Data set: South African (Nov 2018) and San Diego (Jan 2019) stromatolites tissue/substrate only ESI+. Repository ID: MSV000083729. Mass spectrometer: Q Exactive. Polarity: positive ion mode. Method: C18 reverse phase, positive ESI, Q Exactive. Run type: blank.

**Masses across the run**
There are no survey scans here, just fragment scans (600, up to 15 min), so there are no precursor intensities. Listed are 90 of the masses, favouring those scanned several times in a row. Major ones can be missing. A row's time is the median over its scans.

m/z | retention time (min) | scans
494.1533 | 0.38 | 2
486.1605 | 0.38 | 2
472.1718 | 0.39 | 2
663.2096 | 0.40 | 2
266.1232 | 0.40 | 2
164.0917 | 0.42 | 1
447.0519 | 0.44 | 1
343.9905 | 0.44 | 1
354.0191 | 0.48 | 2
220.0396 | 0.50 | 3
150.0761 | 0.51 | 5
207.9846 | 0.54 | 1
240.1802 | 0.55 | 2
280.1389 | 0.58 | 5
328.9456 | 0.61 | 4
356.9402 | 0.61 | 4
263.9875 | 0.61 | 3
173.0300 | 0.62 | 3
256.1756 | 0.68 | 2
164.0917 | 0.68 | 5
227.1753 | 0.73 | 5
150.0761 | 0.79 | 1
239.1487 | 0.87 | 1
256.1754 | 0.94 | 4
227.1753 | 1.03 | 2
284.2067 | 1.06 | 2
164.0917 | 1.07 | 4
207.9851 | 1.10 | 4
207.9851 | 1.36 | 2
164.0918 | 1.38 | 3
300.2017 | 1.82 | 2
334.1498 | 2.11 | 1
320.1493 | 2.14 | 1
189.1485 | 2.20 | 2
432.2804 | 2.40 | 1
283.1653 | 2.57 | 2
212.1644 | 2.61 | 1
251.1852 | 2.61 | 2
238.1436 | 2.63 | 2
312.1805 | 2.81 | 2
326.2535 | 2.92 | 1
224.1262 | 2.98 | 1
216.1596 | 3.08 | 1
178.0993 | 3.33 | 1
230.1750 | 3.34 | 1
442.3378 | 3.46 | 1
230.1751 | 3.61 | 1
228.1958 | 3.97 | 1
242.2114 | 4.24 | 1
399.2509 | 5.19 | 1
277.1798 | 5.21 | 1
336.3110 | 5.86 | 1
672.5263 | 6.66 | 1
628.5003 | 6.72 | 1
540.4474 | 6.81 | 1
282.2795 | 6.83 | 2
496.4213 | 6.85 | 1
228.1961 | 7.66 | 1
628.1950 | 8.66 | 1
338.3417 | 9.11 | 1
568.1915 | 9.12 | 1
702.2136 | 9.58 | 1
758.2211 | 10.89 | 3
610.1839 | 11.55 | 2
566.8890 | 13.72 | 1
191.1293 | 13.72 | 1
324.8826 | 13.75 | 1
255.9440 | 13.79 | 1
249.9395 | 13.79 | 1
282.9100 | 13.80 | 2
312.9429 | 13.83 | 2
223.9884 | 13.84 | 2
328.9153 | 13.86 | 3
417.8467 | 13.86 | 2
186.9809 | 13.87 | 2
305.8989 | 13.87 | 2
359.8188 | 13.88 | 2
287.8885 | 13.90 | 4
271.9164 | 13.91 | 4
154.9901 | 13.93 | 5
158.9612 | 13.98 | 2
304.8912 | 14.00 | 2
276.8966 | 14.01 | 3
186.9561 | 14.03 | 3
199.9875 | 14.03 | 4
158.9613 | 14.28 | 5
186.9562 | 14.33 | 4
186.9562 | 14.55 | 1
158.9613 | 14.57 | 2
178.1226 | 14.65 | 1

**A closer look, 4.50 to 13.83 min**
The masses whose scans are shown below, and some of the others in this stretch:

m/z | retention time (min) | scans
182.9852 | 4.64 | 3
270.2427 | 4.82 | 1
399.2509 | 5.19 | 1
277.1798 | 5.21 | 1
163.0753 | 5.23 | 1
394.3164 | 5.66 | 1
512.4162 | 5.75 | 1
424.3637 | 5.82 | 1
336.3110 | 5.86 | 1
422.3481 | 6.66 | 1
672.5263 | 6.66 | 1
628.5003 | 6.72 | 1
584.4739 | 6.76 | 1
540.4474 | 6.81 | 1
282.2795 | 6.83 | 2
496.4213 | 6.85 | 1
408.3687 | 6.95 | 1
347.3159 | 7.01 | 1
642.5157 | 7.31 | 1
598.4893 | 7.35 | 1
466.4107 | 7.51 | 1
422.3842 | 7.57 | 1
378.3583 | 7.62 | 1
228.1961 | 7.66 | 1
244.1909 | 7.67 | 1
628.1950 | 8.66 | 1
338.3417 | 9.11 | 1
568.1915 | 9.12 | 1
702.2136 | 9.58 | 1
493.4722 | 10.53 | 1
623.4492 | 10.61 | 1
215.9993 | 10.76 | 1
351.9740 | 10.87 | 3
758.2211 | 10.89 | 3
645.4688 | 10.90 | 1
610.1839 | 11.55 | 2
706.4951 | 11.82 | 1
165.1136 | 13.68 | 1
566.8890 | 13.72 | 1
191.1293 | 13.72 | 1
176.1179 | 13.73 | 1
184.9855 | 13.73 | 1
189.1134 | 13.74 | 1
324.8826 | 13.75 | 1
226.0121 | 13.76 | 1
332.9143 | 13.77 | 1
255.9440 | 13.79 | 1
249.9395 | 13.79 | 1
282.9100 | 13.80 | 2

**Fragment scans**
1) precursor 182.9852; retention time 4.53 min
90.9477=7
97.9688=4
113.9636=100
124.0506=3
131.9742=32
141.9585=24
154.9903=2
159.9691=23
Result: Reads as inorganic or metal-containing ion. Confidence 0.80.

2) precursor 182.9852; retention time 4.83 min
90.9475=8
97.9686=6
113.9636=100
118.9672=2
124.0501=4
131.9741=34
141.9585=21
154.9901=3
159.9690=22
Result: Reads as inorganic or metal-containing ion. Confidence 0.80.

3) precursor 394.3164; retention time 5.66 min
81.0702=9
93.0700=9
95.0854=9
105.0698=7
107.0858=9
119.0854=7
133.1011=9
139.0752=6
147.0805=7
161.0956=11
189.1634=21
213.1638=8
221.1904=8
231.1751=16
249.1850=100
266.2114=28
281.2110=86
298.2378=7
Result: Candidate ion formulas, none certain: C20H44NO6+ 0.11.

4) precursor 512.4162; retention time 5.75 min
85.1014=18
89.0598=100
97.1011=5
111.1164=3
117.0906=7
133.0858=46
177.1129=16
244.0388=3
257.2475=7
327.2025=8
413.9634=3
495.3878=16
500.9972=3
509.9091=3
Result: [M+NH4]+ of C26H54O8; a weak lead is Dodecylheptaglycol, CCCCCCCCCCCCOCCOCCOCCOCCOCCOCCOCCO or something close to it. Confidence 0.70. Class: Organooxygen compounds.
Annotated peaks: 85.1014 = C6H13+; 89.0598 = C4H9O2+; 97.1011 = C7H13+; 117.0906 = C6H13O2+; 133.0858 = C6H13O3+; 177.1129 = C8H17O4+; 257.2475 = C16H33O2+; 327.2025 = C14H31O8+; 495.3878 = C26H55O8+ loss of NH3

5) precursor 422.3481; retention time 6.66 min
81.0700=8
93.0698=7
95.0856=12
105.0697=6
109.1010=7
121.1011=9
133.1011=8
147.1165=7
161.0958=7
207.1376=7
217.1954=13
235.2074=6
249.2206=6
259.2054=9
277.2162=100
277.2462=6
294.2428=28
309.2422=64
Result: Candidate ion formulas, none certain: C22H48NO6+ 0.08.

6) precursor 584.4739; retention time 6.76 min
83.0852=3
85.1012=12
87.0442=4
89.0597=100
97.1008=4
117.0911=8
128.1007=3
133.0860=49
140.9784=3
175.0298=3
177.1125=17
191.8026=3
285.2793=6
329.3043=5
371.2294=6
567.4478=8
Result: [M+NH4]+ of C30H62O9; a weak lead is CCCCCCCCCCCCCCOCCOCCOCCOCCOCCOCCOCCOCCO or something close to it. Confidence 0.65. Class: Organooxygen compounds.
Annotated peaks: 85.1012 = C6H13+; 89.0597 = C4H9O2+; 117.0911 = C6H13O2+; 133.0860 = C6H13O3+; 177.1125 = C8H17O4+; 285.2793 = C18H37O2+; 371.2294 = C16H35O9+; 567.4478 = C30H63O9+ loss of NH3

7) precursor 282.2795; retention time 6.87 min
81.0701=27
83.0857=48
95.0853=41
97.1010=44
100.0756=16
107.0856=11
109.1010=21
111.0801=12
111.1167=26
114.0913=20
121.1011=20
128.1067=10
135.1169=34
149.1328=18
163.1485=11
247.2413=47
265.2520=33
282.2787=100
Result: A weak lead: FA 18:1 amide, C18H35NO, [M+H]+. Confidence 0.51.
Annotated peaks: 81.0701 = C6H9+; 83.0857 = C6H11+; 95.0853 = C7H11+; 97.1010 = C7H13+; 100.0756 = C5H10NO+; 107.0856 = C8H11+; 109.1010 = C8H13+; 111.0801 = C7H11O+; 111.1167 = C8H15+; 114.0913 = C6H12NO+; 121.1011 = C9H13+; 128.1067 = C7H14NO+; 135.1169 = C10H15+; 149.1328 = C11H17+; 247.2413 = C18H31+ loss of H2O + NH3; 265.2520 = C18H33O+ loss of NH3; 282.2787 = C18H36NO+ (precursor)

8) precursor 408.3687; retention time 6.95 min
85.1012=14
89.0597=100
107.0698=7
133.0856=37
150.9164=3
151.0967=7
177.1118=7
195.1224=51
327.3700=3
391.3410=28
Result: [M+NH4]+ of C22H46O5; a weak lead is 2-[2-[2-(2-tetradecoxyethoxy)ethoxy]ethoxy]ethanol, CCCCCCCCCCCCCCOCCOCCOCCOCCO or something close to it. Confidence 0.68. Class: Organooxygen compounds.
Annotated peaks: 85.1012 = C6H13+; 107.0698 = C4H11O3+; 151.0967 = C6H15O4+; 195.1224 = C8H19O5+; 391.3410 = C22H47O5+ loss of NH3

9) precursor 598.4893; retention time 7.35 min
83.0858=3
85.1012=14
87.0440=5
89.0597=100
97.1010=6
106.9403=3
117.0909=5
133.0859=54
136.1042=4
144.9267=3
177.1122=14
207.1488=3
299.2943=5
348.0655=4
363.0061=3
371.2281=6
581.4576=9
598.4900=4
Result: [M+NH4]+ of C31H64O9; a weak lead is CCCCCCCCCCCCCCCOCCOCCOCCOCCOCCOCCOCCOCCO or something close to it. Confidence 0.68.
Annotated peaks: 85.1012 = C6H13+; 87.0440 = C4H7O2+; 97.1010 = C7H13+; 117.0909 = C6H13O2+; 299.2943 = C19H39O2+; 371.2281 = C16H35O9+; 598.4900 = C31H68NO9+ (precursor)

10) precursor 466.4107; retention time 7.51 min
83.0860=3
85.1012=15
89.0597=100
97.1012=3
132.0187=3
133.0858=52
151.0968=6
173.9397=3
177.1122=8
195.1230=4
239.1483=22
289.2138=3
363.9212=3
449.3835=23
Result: [M+NH4]+ of C25H52O6; a weak lead is CCCCCCCCCCCCCCCOCCOCCOCCOCCOCCO or something close to it. Confidence 0.53. Class: Organooxygen compounds.
Annotated peaks: 85.1012 = C6H13+; 151.0968 = C6H15O4+; 239.1483 = C10H23O6+; 449.3835 = C25H53O6+ loss of NH3

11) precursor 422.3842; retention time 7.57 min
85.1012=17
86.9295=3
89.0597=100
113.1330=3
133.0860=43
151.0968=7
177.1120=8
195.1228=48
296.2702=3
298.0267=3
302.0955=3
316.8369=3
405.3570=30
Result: [M+NH4]+ of C23H48O5; a weak lead is 2-[2-[2-(2-pentadecoxyethoxy)ethoxy]ethoxy]ethanol, CCCCCCCCCCCCCCCOCCOCCOCCOCCO or something close to it. Confidence 0.51. Class: Organooxygen compounds.
Annotated peaks: 85.1012 = C6H13+; 151.0968 = C6H15O4+; 195.1228 = C8H19O5+; 405.3570 = C23H49O5+ loss of NH3

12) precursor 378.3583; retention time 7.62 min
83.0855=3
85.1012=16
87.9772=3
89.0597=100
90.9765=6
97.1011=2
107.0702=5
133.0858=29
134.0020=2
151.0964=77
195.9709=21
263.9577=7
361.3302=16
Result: [M+NH4]+ of C21H44O4; a weak lead is 2-[2-(2-pentadecoxyethoxy)ethoxy]ethanol, CCCCCCCCCCCCCCCOCCOCCOCCO or something close to it. Confidence 0.65. Class: Organooxygen compounds.
Annotated peaks: 85.1012 = C6H13+; 107.0702 = C4H11O3+; 151.0964 = C6H15O4+; 361.3302 = C21H45O4+ loss of NH3

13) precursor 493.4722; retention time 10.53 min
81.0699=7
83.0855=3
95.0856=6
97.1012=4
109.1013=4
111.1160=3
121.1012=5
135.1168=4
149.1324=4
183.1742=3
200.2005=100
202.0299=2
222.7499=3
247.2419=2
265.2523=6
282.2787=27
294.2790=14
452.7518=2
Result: Candidate ion formulas, none certain: C31H61N2O2+ 0.71. Under C31H61N2O2+: assigned ions: 294.2790 C19H36NO+, 282.2787 C18H36NO+, 265.2523 C18H33O+, 200.2005 C12H26NO+, 149.1324 C11H17+, 135.1168 C10H15+, 121.1012 C9H13+, 109.1013 C8H13+, 97.1012 C7H13+, 95.0856 C7H11+, 81.0699 C6H9+.

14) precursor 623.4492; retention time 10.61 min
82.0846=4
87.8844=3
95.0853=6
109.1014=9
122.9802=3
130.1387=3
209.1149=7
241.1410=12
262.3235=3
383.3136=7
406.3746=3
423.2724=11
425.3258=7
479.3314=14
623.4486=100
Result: Unknown.

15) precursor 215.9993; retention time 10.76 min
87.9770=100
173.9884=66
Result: Reads as inorganic or metal-containing ion. Confidence 0.65.

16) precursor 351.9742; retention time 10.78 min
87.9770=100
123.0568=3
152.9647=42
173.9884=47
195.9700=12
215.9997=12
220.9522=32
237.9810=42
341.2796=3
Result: Reads as inorganic or metal-containing ion. Confidence 0.80.

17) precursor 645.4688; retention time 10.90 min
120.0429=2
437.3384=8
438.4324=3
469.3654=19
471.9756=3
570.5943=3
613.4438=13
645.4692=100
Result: Best ion formula, uncertain: C37H66NaO7+. Confidence 0.66.
Annotated peaks: 437.3384 = C28H46NaO2+; 469.3654 = C29H50NaO3+; 613.4438 = C36H62NaO6+ loss of CH4O; 645.4692 = C37H66NaO7+ (precursor)

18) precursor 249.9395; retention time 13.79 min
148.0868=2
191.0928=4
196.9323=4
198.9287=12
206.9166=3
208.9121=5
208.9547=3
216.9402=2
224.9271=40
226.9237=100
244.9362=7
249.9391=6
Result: Reads as inorganic or metal-containing ion. Confidence 0.80.

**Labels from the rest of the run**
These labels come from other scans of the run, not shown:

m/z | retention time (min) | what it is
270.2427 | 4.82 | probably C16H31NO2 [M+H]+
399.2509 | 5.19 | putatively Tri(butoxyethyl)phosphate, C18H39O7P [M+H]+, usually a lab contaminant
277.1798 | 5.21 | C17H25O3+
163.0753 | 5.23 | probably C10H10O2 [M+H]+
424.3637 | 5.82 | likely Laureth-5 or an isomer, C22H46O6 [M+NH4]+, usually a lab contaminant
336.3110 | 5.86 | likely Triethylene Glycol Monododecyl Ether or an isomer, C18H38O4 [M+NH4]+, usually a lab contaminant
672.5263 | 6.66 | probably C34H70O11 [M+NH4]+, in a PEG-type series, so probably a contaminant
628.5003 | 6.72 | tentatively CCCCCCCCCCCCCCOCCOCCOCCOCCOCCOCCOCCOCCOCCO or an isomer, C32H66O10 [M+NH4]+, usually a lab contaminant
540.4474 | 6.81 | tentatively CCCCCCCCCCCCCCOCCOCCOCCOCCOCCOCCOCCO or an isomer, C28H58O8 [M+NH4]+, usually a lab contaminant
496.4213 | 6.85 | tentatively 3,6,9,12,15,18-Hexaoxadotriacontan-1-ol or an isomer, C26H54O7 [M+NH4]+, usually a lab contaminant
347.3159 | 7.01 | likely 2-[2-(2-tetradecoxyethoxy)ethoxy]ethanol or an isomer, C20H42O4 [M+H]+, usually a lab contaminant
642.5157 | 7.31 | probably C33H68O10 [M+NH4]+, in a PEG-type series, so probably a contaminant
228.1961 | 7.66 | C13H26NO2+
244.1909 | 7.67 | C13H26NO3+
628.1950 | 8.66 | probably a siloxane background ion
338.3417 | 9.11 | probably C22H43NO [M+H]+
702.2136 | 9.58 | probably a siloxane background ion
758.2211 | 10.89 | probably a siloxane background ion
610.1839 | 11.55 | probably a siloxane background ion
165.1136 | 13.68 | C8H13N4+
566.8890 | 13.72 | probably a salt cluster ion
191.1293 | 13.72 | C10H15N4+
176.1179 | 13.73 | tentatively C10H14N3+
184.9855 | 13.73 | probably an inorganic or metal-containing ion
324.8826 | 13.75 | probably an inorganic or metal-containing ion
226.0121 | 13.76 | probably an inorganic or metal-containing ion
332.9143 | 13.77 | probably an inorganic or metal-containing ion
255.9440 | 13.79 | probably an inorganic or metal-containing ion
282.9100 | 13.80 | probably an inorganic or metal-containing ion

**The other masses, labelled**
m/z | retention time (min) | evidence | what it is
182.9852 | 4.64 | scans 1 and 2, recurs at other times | probably an inorganic or metal-containing ion (perhaps background, or a peak's tail)
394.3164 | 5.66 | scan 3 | not assigned
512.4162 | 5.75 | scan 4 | tentatively Dodecylheptaglycol or an isomer, C26H54O8 [M+NH4]+, usually a lab contaminant
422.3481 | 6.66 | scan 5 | not assigned
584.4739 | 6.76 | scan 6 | tentatively CCCCCCCCCCCCCCOCCOCCOCCOCCOCCOCCOCCOCCO or an isomer, C30H62O9 [M+NH4]+, usually a lab contaminant
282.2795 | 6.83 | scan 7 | tentatively FA 18:1 amide, C18H35NO [M+H]+, usually a lab contaminant
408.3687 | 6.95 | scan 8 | tentatively 2-[2-[2-(2-tetradecoxyethoxy)ethoxy]ethoxy]ethanol or an isomer, C22H46O5 [M+NH4]+, usually a lab contaminant
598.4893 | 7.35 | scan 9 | tentatively CCCCCCCCCCCCCCCOCCOCCOCCOCCOCCOCCOCCOCCO or an isomer, C31H64O9 [M+NH4]+, usually a lab contaminant
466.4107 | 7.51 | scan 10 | tentatively CCCCCCCCCCCCCCCOCCOCCOCCOCCOCCO or an isomer, C25H52O6 [M+NH4]+, usually a lab contaminant
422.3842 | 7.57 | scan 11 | tentatively 2-[2-[2-(2-pentadecoxyethoxy)ethoxy]ethoxy]ethanol or an isomer, C23H48O5 [M+NH4]+, usually a lab contaminant
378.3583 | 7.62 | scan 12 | tentatively 2-[2-(2-pentadecoxyethoxy)ethoxy]ethanol or an isomer, C21H44O4 [M+NH4]+, usually a lab contaminant
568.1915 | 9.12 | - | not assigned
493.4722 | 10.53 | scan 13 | not assigned
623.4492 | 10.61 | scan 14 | not assigned
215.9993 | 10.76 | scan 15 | probably an inorganic or metal-containing ion
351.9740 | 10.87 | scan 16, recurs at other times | probably an inorganic or metal-containing ion (perhaps background, or a peak's tail)
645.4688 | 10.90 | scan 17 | tentatively C37H66NaO7+
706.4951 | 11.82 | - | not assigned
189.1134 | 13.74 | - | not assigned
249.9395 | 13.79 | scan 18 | probably an inorganic or metal-containing ion